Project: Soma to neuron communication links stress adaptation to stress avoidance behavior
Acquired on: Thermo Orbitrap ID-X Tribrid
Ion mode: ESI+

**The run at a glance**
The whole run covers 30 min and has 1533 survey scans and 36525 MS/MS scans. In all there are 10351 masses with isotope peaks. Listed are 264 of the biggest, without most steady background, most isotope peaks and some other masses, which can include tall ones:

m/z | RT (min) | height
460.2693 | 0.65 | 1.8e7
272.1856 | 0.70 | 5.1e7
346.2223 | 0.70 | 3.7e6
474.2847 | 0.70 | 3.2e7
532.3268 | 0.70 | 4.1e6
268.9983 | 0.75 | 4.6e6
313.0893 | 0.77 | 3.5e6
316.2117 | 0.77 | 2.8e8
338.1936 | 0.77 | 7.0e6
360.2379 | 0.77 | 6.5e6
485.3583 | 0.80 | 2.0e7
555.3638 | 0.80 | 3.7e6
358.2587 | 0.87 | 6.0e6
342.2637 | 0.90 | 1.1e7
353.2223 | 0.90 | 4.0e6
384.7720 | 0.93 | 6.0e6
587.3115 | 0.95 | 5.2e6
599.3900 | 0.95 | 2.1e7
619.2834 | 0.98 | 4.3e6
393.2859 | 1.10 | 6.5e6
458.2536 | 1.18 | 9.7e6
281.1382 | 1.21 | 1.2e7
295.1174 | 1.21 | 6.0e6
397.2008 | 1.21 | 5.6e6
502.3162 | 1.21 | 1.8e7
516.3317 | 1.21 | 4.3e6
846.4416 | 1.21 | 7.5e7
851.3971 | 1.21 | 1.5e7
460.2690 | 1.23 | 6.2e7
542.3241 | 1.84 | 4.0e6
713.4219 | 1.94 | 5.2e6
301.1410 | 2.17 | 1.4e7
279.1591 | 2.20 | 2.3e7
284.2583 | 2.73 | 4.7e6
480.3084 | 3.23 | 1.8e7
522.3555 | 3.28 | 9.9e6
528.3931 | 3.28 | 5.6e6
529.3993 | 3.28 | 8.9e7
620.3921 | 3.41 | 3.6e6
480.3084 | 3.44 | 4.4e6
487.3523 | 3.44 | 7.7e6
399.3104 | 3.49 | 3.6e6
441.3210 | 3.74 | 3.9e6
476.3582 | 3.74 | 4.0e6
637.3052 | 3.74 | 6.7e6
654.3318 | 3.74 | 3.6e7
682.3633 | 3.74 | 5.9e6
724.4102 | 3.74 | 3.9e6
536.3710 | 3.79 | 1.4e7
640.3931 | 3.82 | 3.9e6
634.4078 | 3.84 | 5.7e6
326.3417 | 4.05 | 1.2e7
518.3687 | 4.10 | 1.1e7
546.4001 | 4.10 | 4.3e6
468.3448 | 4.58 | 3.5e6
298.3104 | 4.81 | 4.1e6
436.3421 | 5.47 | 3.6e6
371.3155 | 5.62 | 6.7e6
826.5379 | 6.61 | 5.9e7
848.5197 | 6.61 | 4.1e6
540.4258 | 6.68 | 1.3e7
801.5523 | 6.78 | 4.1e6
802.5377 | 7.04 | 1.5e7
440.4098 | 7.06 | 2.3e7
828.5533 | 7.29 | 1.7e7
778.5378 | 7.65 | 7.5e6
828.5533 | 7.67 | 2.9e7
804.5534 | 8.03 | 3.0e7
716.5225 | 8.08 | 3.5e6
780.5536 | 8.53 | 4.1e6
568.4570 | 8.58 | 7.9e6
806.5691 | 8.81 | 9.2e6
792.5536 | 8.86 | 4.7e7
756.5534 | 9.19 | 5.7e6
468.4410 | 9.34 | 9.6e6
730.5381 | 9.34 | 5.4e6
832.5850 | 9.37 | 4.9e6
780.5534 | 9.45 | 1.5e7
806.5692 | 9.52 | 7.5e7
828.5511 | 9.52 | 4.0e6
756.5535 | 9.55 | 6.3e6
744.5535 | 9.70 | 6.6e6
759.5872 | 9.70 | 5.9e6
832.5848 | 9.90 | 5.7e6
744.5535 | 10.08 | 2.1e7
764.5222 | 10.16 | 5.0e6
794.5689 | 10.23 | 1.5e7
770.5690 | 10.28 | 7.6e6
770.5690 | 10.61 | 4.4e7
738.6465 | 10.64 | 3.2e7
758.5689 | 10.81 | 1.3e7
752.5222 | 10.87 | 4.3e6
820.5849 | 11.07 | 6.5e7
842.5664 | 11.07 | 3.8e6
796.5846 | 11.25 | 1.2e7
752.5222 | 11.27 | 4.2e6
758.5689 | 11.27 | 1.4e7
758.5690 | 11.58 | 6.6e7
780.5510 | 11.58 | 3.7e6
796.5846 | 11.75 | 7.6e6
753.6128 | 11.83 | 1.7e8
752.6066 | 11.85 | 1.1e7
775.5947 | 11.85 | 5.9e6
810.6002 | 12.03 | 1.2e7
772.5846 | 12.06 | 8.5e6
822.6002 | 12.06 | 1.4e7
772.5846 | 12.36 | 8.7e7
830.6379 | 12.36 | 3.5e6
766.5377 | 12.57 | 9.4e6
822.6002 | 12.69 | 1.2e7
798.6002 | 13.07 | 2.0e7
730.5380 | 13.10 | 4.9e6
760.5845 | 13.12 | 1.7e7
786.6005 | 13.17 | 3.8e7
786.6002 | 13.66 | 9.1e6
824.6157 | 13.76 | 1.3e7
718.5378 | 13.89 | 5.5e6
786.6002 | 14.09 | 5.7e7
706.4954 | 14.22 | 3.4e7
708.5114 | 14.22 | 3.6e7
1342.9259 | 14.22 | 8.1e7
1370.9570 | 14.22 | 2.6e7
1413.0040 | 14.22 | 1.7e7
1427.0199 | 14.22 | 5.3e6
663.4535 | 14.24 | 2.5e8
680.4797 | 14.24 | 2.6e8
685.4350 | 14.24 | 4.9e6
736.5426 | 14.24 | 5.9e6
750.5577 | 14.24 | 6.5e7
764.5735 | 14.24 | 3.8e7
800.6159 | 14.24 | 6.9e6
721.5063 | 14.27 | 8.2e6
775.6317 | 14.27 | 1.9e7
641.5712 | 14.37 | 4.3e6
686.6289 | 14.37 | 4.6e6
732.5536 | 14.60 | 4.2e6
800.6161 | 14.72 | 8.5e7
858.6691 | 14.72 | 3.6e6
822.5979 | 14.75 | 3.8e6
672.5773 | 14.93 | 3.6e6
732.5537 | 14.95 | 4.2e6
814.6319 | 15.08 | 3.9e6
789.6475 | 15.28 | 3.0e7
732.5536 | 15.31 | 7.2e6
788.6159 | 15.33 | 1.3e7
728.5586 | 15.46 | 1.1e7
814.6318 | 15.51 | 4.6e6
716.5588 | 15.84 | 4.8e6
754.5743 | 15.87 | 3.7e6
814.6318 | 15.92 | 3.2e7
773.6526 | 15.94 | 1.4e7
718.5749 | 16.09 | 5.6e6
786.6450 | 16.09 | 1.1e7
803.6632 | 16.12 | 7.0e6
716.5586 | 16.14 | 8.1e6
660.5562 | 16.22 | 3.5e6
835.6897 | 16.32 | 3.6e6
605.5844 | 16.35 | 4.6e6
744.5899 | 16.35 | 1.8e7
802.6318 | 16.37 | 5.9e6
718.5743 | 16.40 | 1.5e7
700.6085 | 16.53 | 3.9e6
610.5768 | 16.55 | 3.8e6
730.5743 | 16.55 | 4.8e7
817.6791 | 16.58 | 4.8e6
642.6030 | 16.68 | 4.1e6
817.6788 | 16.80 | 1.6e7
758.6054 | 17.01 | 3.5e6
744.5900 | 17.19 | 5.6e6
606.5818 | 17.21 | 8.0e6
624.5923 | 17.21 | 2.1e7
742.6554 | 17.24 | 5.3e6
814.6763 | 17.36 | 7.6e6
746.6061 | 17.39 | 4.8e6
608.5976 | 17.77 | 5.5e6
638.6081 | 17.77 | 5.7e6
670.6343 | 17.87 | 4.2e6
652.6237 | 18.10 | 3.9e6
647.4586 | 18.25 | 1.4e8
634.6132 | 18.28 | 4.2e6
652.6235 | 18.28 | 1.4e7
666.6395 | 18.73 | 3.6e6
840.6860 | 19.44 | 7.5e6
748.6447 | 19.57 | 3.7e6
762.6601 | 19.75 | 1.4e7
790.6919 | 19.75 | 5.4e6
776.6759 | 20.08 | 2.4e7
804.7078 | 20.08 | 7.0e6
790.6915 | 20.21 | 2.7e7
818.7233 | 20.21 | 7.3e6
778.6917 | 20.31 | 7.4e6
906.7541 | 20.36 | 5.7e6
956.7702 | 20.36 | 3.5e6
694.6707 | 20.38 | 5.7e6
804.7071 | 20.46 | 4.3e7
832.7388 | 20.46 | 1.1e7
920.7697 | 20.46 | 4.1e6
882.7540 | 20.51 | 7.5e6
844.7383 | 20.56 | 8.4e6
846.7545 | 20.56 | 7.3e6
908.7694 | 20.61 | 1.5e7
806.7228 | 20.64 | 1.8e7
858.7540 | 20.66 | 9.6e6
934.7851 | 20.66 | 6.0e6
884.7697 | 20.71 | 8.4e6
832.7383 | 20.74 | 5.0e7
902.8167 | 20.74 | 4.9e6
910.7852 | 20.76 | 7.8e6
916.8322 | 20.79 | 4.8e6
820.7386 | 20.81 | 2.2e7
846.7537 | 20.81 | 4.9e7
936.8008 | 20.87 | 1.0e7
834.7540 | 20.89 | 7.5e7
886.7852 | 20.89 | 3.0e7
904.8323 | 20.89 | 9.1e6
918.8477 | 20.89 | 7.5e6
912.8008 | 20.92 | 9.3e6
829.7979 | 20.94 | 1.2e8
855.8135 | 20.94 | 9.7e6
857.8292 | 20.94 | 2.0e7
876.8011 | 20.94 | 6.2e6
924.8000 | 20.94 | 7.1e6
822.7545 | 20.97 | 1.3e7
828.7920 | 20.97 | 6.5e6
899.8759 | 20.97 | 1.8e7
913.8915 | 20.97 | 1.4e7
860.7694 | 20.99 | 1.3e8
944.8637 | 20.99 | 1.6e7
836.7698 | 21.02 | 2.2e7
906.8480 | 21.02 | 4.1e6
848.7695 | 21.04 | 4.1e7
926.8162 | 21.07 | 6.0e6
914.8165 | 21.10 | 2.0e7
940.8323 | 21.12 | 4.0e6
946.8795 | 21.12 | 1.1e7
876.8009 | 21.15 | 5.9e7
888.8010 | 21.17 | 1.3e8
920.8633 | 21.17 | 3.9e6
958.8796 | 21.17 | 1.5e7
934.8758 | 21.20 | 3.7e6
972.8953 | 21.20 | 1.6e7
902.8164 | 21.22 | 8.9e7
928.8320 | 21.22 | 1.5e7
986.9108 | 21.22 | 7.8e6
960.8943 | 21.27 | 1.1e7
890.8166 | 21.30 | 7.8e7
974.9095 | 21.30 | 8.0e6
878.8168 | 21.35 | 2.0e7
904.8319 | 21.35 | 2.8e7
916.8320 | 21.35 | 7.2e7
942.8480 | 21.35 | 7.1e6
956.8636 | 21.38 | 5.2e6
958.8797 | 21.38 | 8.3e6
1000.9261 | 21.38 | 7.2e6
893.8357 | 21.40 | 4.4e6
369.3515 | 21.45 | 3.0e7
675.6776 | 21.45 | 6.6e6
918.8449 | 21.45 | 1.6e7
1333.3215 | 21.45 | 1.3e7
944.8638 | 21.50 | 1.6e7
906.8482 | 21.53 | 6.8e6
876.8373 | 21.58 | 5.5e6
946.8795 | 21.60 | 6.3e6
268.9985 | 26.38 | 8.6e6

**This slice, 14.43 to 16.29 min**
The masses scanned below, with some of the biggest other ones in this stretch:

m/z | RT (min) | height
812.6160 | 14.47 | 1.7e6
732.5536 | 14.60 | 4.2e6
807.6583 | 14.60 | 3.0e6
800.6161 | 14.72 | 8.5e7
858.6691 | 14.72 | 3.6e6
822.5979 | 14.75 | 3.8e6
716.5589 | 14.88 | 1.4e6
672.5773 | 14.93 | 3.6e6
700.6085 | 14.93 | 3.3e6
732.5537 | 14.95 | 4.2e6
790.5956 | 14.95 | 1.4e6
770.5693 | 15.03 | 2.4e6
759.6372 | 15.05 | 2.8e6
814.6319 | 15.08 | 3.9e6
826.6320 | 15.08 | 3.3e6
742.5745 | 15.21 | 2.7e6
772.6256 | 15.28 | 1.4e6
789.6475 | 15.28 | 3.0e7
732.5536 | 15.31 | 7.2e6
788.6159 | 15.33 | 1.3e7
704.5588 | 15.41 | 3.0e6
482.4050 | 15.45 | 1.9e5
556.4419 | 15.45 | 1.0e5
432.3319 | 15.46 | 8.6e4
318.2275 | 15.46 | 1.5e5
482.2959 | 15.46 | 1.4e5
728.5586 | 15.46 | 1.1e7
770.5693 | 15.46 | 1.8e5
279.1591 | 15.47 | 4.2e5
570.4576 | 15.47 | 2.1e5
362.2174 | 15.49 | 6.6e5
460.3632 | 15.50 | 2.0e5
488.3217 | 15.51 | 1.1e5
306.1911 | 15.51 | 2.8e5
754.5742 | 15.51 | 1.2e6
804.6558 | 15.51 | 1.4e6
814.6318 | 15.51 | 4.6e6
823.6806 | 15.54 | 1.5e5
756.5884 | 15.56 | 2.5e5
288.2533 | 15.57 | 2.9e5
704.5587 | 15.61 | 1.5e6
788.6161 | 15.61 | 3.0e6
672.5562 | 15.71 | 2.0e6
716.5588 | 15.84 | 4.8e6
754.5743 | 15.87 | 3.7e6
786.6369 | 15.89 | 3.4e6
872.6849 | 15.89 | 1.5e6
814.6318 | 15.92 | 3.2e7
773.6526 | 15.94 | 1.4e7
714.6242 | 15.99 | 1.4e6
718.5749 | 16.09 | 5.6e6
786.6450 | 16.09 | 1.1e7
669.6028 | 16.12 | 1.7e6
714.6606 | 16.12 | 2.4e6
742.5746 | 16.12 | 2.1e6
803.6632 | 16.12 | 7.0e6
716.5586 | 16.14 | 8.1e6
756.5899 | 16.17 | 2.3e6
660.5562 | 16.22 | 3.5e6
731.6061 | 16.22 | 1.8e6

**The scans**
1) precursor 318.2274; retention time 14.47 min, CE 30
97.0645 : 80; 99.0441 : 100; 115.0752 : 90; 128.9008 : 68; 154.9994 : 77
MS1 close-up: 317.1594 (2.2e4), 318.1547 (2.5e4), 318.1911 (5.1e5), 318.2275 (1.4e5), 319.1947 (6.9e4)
Best ion formula, uncertain: C16H32NO5+. A better scan would help confirm this. The spectrum may be mixed.
Annotated peaks:
  97.0645: C6H9O+
  99.0441: C5H7O2+
  115.0752: C6H11O2+

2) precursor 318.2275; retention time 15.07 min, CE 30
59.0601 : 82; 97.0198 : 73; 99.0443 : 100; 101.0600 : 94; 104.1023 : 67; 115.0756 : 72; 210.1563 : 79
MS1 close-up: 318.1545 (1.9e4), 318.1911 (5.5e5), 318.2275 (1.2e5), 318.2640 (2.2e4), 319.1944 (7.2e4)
Best ion formula, uncertain: C16H32NO5+. A better scan would help confirm this. Much of the strong signal is not assigned to this ion. The spectrum may be mixed.

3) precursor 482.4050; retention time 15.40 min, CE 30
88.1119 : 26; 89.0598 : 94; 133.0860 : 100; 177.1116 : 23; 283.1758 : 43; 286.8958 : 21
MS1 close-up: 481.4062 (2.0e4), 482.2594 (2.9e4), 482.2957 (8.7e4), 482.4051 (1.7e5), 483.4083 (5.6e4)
Ion formula C25H56NO7+; adduct and structure open.

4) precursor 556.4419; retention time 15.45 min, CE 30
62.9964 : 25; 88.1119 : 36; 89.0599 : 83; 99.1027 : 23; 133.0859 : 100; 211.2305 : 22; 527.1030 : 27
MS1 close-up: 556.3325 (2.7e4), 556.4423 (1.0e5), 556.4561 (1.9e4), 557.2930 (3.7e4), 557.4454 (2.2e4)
Ion formula C28H62NO9+; adduct and structure open. Class: Organooxygen compounds.
Annotated peaks:
  89.0599: C4H9O2+
  133.0859: C6H13O3+

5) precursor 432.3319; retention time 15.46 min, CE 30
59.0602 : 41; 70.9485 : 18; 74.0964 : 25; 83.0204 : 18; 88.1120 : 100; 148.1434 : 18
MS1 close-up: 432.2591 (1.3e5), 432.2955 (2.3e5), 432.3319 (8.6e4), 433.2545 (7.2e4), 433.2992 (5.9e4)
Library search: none. Formula: undetermined. By mass alone: 88.1120 C5H14N+, 74.0964 C4H12N+, 59.0602 C2H7N2+. The spectrum may be mixed.

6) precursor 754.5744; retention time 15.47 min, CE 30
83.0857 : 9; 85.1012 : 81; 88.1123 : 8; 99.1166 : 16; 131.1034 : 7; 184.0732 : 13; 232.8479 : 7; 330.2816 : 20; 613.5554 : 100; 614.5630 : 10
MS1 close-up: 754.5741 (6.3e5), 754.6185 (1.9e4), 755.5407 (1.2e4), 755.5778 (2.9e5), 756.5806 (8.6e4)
Ion formula C43H81NO7P+; adduct and structure open. Class: Glycerophospholipids.
Annotated peaks:
  83.0857: C6H11+
  85.1012: C6H13+
  88.1123: C5H14N+
  99.1166: C7H15+
  184.0732: C5H15NO4P+
  613.5554: C41H73O3+ (loss of C2H8NO4P)
  614.5630: C37H77NO3P+ (loss of C6H4O4)

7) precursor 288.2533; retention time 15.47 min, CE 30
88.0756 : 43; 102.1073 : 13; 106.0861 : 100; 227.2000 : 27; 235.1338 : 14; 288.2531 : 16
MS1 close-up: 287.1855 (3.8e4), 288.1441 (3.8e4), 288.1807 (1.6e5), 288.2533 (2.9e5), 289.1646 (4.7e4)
[M+H]+ of C16H33NO3: Lauryl diethanolamide, CCCCCCCCCCCC(=O)N(CCO)CCO, or an isomer much like it.
Annotated peaks:
  88.0756: C4H10NO+
  106.0861: C4H12NO2+ (loss of C12H22O)
  227.2000: C14H27O2+ (loss of C2H7NO)
  288.2531: C16H34NO3+ (precursor)
Structure candidates for C16H33NO3 [M+H]+, most likely first:
  16% Lauryl diethanolamide, CCCCCCCCCCCC(=O)N(CCO)CCO
  84% something else

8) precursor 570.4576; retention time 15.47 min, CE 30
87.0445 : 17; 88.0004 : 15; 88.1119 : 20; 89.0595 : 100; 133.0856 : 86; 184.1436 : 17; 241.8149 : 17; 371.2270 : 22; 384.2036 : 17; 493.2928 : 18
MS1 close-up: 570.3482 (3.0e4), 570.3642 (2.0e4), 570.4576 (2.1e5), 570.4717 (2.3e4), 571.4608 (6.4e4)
Ion C29H64NO9+, likely [M+NH4]+ of C29H60O9; structure open.
Annotated peaks:
  87.0445: C4H7O2+
  89.0595: C4H9O2+
  133.0856: C6H13O3+
  371.2270: C16H35O9+ (loss of C13H29N)
Structure candidates for C29H60O9 [M+NH4]+, most likely first:
  26% CCCCCCCCCCCC(C)OCCOCCOCCOCCOCCOCCOCCOCCO
  14% CCCCCCCCCCCCCOCCOCCOCCOCCOCCOCCOCCOCCO
  4% CCCCCCCCCCC(CC)OCCOCCOCCOCCOCCOCCOCCOCCO (in silico)
  3% CCCCCCC(CCCCCC)OCCOCCOCCOCCOCCOCCOCCOCCO (in silico)
  53% something else

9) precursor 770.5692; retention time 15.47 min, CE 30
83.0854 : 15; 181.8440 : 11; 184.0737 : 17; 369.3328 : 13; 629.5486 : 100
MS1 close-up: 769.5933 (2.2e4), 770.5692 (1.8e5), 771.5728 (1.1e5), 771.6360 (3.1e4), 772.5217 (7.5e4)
Ion formula C43H81NO8P+; adduct and structure open. Class: Glycerophospholipids.
Annotated peaks:
  83.0854: C6H11+
  184.0737: C5H15NO4P+
  629.5486: C41H73O4+ (loss of C2H8NO4P)

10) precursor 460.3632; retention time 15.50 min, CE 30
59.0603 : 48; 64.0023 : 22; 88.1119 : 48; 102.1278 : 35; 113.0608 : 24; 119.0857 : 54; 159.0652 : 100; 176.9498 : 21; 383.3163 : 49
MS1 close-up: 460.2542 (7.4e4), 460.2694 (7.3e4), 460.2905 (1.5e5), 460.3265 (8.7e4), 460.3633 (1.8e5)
Ion formula C25H50NO6+; adduct and structure open. Class: Glycerolipids.
Annotated peaks:
  119.0857: C9H11+
  159.0652: C7H11O4+

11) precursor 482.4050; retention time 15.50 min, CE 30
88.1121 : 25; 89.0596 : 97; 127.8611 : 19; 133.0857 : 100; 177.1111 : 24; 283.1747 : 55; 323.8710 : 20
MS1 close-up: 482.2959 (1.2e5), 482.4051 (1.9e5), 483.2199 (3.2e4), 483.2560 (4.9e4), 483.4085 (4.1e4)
Ion formula C25H56NO7+; adduct and structure open.
Annotated peaks:
  283.1747: C12H27O7+ (loss of C13H29N)

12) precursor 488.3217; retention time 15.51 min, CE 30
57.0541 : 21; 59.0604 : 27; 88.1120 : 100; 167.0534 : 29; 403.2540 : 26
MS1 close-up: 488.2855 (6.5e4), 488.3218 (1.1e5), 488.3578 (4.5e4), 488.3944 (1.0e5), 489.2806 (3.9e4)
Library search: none. Formula: undetermined. By mass alone: 88.1120 C5H14N+, 59.0604 C2H7N2+. The spectrum may be mixed.

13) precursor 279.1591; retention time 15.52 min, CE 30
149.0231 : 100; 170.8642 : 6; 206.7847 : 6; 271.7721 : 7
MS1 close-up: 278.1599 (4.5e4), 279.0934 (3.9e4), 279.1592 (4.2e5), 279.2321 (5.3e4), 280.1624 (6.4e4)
Ion formula C16H23O4+; adduct and structure open.
Annotated peaks:
  149.0231: C8H5O3+ (loss of C8H18O)
Structure candidates for C16H22O4 [M+H]+, most likely first:
  26% Dibutyl phthalate, CCCCOC(=O)c1ccccc1C(=O)OCCCC
  5% Diisobutyl phthalate, CC(C)COC(=O)c1ccccc1C(=O)OCC(C)C
  5% Octyl hydrogen phthalate, CCCCCCCCOC(=O)c1ccccc1C(=O)O
  64% something else

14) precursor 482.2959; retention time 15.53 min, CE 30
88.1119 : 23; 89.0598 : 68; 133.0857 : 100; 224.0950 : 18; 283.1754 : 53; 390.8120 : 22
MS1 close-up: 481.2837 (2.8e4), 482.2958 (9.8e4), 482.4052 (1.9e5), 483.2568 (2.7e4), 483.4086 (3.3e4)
Ion formula C22H44NO10+; adduct and structure open.
Annotated peaks:
  88.1119: C5H14N+
  89.0598: C4H9O2+
  133.0857: C6H13O3+
  283.1754: C12H27O7+ (loss of C10H17NO3)

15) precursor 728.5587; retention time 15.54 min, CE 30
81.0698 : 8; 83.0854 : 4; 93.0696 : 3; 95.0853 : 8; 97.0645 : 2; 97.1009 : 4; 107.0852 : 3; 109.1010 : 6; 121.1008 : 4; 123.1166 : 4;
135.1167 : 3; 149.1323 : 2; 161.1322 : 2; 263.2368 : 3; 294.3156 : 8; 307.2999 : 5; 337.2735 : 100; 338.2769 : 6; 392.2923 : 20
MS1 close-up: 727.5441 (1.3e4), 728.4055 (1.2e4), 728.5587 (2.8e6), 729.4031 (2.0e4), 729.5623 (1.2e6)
Ion formula C41H79NO7P+; adduct and structure open.
Annotated peaks:
  81.0698: C6H9+
  83.0854: C6H11+
  95.0853: C7H11+
  109.1010: C8H13+
  121.1008: C9H13+
  294.3156: C20H40N+
  307.2999: C21H39O+
  337.2735: C21H37O3+
  392.2923: C20H43NO4P+

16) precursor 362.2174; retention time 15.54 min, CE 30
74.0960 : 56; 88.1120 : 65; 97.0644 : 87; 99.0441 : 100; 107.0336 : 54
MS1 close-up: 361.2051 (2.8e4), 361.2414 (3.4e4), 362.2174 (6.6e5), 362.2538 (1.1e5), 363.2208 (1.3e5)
Best ion formula, uncertain: C17H32NO7+.
Annotated peaks:
  97.0644: C6H9O+
  99.0441: C5H7O2+
  107.0336: C3H7O4+

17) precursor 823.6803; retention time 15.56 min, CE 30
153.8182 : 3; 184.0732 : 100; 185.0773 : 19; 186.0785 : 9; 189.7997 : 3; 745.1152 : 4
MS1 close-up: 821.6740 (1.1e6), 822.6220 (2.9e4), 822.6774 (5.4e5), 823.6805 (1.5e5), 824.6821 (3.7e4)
Ion C45H94N2O8P+, likely [M+H]+ of C45H93N2O8P; structure open. What was isolated is the M+2 isotope of that ion.

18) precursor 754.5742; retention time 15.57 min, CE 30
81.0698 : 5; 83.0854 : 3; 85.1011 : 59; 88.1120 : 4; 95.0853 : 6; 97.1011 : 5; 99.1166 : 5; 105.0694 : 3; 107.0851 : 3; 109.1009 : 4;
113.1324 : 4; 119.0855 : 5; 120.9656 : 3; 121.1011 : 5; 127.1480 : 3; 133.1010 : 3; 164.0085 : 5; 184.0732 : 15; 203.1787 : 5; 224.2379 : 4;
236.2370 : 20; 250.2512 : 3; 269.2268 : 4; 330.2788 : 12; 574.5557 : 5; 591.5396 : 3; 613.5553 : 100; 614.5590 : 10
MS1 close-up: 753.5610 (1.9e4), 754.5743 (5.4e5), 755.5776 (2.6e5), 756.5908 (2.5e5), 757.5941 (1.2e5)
Ion formula C43H81NO7P+; adduct and structure open.
Annotated peaks:
  81.0698: C6H9+
  85.1011: C6H13+
  88.1120: C5H14N+
  95.0853: C7H11+
  97.1011: C7H13+
  99.1166: C7H15+
  119.0855: C9H11+
  121.1011: C9H13+
  184.0732: C5H15NO4P+
  203.1787: C15H23+
  236.2370: C16H30N+
  330.2788: C22H36NO+
  574.5557: C38H72NO2+ (loss of C5H9O5P)
  613.5553: C41H73O3+ (loss of C2H8NO4P)

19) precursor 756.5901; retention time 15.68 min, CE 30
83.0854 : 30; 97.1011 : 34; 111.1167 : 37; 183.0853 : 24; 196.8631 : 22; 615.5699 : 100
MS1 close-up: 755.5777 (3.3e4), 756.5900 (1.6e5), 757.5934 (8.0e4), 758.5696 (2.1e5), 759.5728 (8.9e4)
Best ion formula, uncertain: C43H83NO7P+. Class: Glycerophospholipids.
Annotated peaks:
  83.0854: C6H11+
  97.1011: C7H13+
  111.1167: C8H15+
  615.5699: C41H75O3+ (loss of C2H8NO4P)

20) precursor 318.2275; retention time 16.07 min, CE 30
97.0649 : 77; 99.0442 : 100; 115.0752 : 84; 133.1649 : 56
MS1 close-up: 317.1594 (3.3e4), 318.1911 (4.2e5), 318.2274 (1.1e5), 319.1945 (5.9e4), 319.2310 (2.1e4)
Best ion formula, uncertain: C16H32NO5+. A better scan would help confirm this. The spectrum may be mixed.
Annotated peaks:
  97.0649: C6H9O+
  99.0442: C5H7O2+
  115.0752: C6H11O2+

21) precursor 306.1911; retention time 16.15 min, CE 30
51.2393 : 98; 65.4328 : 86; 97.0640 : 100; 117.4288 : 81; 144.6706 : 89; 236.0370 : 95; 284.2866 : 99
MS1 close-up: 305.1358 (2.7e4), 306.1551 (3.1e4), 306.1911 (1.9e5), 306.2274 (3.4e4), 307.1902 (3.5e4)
Best ion formula, uncertain: C14H28NO6+. This ion alone may not settle the call. Much of the strong signal is not assigned to this ion.

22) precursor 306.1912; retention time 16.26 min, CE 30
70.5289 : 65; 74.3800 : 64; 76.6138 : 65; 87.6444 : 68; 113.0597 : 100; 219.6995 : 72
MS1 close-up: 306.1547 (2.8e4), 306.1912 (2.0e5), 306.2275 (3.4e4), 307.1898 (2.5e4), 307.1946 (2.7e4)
Best ion formula, uncertain: C14H28NO6+. This ion alone may not settle the call. Much of the strong signal is not assigned to this ion.

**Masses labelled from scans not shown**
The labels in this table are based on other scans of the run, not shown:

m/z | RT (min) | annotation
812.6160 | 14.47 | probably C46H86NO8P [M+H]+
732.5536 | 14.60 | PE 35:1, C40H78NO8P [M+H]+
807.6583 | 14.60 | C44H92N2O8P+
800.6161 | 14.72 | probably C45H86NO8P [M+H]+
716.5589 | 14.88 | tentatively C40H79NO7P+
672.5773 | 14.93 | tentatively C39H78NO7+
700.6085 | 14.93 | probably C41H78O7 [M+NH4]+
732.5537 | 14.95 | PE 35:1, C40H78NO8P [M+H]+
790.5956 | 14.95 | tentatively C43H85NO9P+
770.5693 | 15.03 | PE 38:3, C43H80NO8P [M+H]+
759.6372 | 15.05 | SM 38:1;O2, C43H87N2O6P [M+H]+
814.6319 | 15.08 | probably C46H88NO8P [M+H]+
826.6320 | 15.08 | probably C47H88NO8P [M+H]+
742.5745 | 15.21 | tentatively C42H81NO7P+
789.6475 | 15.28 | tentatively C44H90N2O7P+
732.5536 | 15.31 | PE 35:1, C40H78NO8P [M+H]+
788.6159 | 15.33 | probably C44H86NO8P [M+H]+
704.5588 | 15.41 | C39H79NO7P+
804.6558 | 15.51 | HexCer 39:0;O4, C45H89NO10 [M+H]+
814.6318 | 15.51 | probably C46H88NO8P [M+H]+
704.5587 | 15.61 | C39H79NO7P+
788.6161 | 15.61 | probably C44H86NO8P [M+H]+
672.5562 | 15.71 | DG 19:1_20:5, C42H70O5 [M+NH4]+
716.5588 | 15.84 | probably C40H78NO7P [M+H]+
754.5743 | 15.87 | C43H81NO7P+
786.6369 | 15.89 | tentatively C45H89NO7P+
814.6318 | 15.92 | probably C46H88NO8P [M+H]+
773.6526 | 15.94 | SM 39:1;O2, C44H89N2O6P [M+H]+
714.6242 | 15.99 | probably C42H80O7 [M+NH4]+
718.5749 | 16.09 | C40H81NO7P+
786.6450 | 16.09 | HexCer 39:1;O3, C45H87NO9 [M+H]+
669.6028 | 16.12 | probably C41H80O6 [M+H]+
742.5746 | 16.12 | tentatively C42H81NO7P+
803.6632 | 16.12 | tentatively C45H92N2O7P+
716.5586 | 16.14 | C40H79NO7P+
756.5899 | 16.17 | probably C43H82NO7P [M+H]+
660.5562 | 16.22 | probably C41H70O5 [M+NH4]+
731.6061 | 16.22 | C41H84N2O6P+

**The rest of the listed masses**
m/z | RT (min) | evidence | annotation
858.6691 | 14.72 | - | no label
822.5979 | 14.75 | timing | probably [M+Na]+ of the molecule that gives 800.6161 (C45H86NO8P)
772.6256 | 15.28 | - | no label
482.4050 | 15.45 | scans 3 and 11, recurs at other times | C25H56NO7+ (perhaps background, or a peak's tail)
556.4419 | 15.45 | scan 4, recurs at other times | C28H62NO9+ (perhaps background, or a peak's tail)
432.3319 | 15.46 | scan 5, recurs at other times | no label (perhaps background, or a peak's tail)
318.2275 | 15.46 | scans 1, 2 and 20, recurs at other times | tentatively C16H32NO5+ (the spectrum may be mixed) (perhaps background, or a peak's tail)
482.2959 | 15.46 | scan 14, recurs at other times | C22H44NO10+ (perhaps background, or a peak's tail)
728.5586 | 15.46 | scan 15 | C41H79NO7P+
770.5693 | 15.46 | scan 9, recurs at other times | C43H81NO8P+ (perhaps background, or a peak's tail)
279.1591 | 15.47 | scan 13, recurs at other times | C16H23O4+ (perhaps background, or a peak's tail)
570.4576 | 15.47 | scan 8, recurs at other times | probably C29H60O9 [M+NH4]+ (perhaps background, or a peak's tail)
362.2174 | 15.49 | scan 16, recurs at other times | tentatively C17H32NO7+ (perhaps background, or a peak's tail)
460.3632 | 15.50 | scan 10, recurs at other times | C25H50NO6+ (perhaps background, or a peak's tail)
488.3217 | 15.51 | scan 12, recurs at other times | no label (perhaps background, or a peak's tail)
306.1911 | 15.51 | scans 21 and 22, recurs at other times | tentatively C14H28NO6+ (the spectrum may be mixed) (perhaps background, or a peak's tail)
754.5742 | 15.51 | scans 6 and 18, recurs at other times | C43H81NO7P+ (perhaps background, or a peak's tail)
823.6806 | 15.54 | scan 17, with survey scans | probably an isotope peak of 821.6740
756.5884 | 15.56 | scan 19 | tentatively C43H83NO7P+
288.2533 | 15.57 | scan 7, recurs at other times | Lauryl diethanolamide or an isomer, C16H33NO3 [M+H]+, usually a lab contaminant (perhaps background, or a peak's tail)
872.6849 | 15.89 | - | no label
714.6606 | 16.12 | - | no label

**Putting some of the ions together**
- At 14.72 min, 2 masses probably come from one molecule, C45H86NO8P: 800.6161 [M+H]+ and 822.5979 [M+Na]+.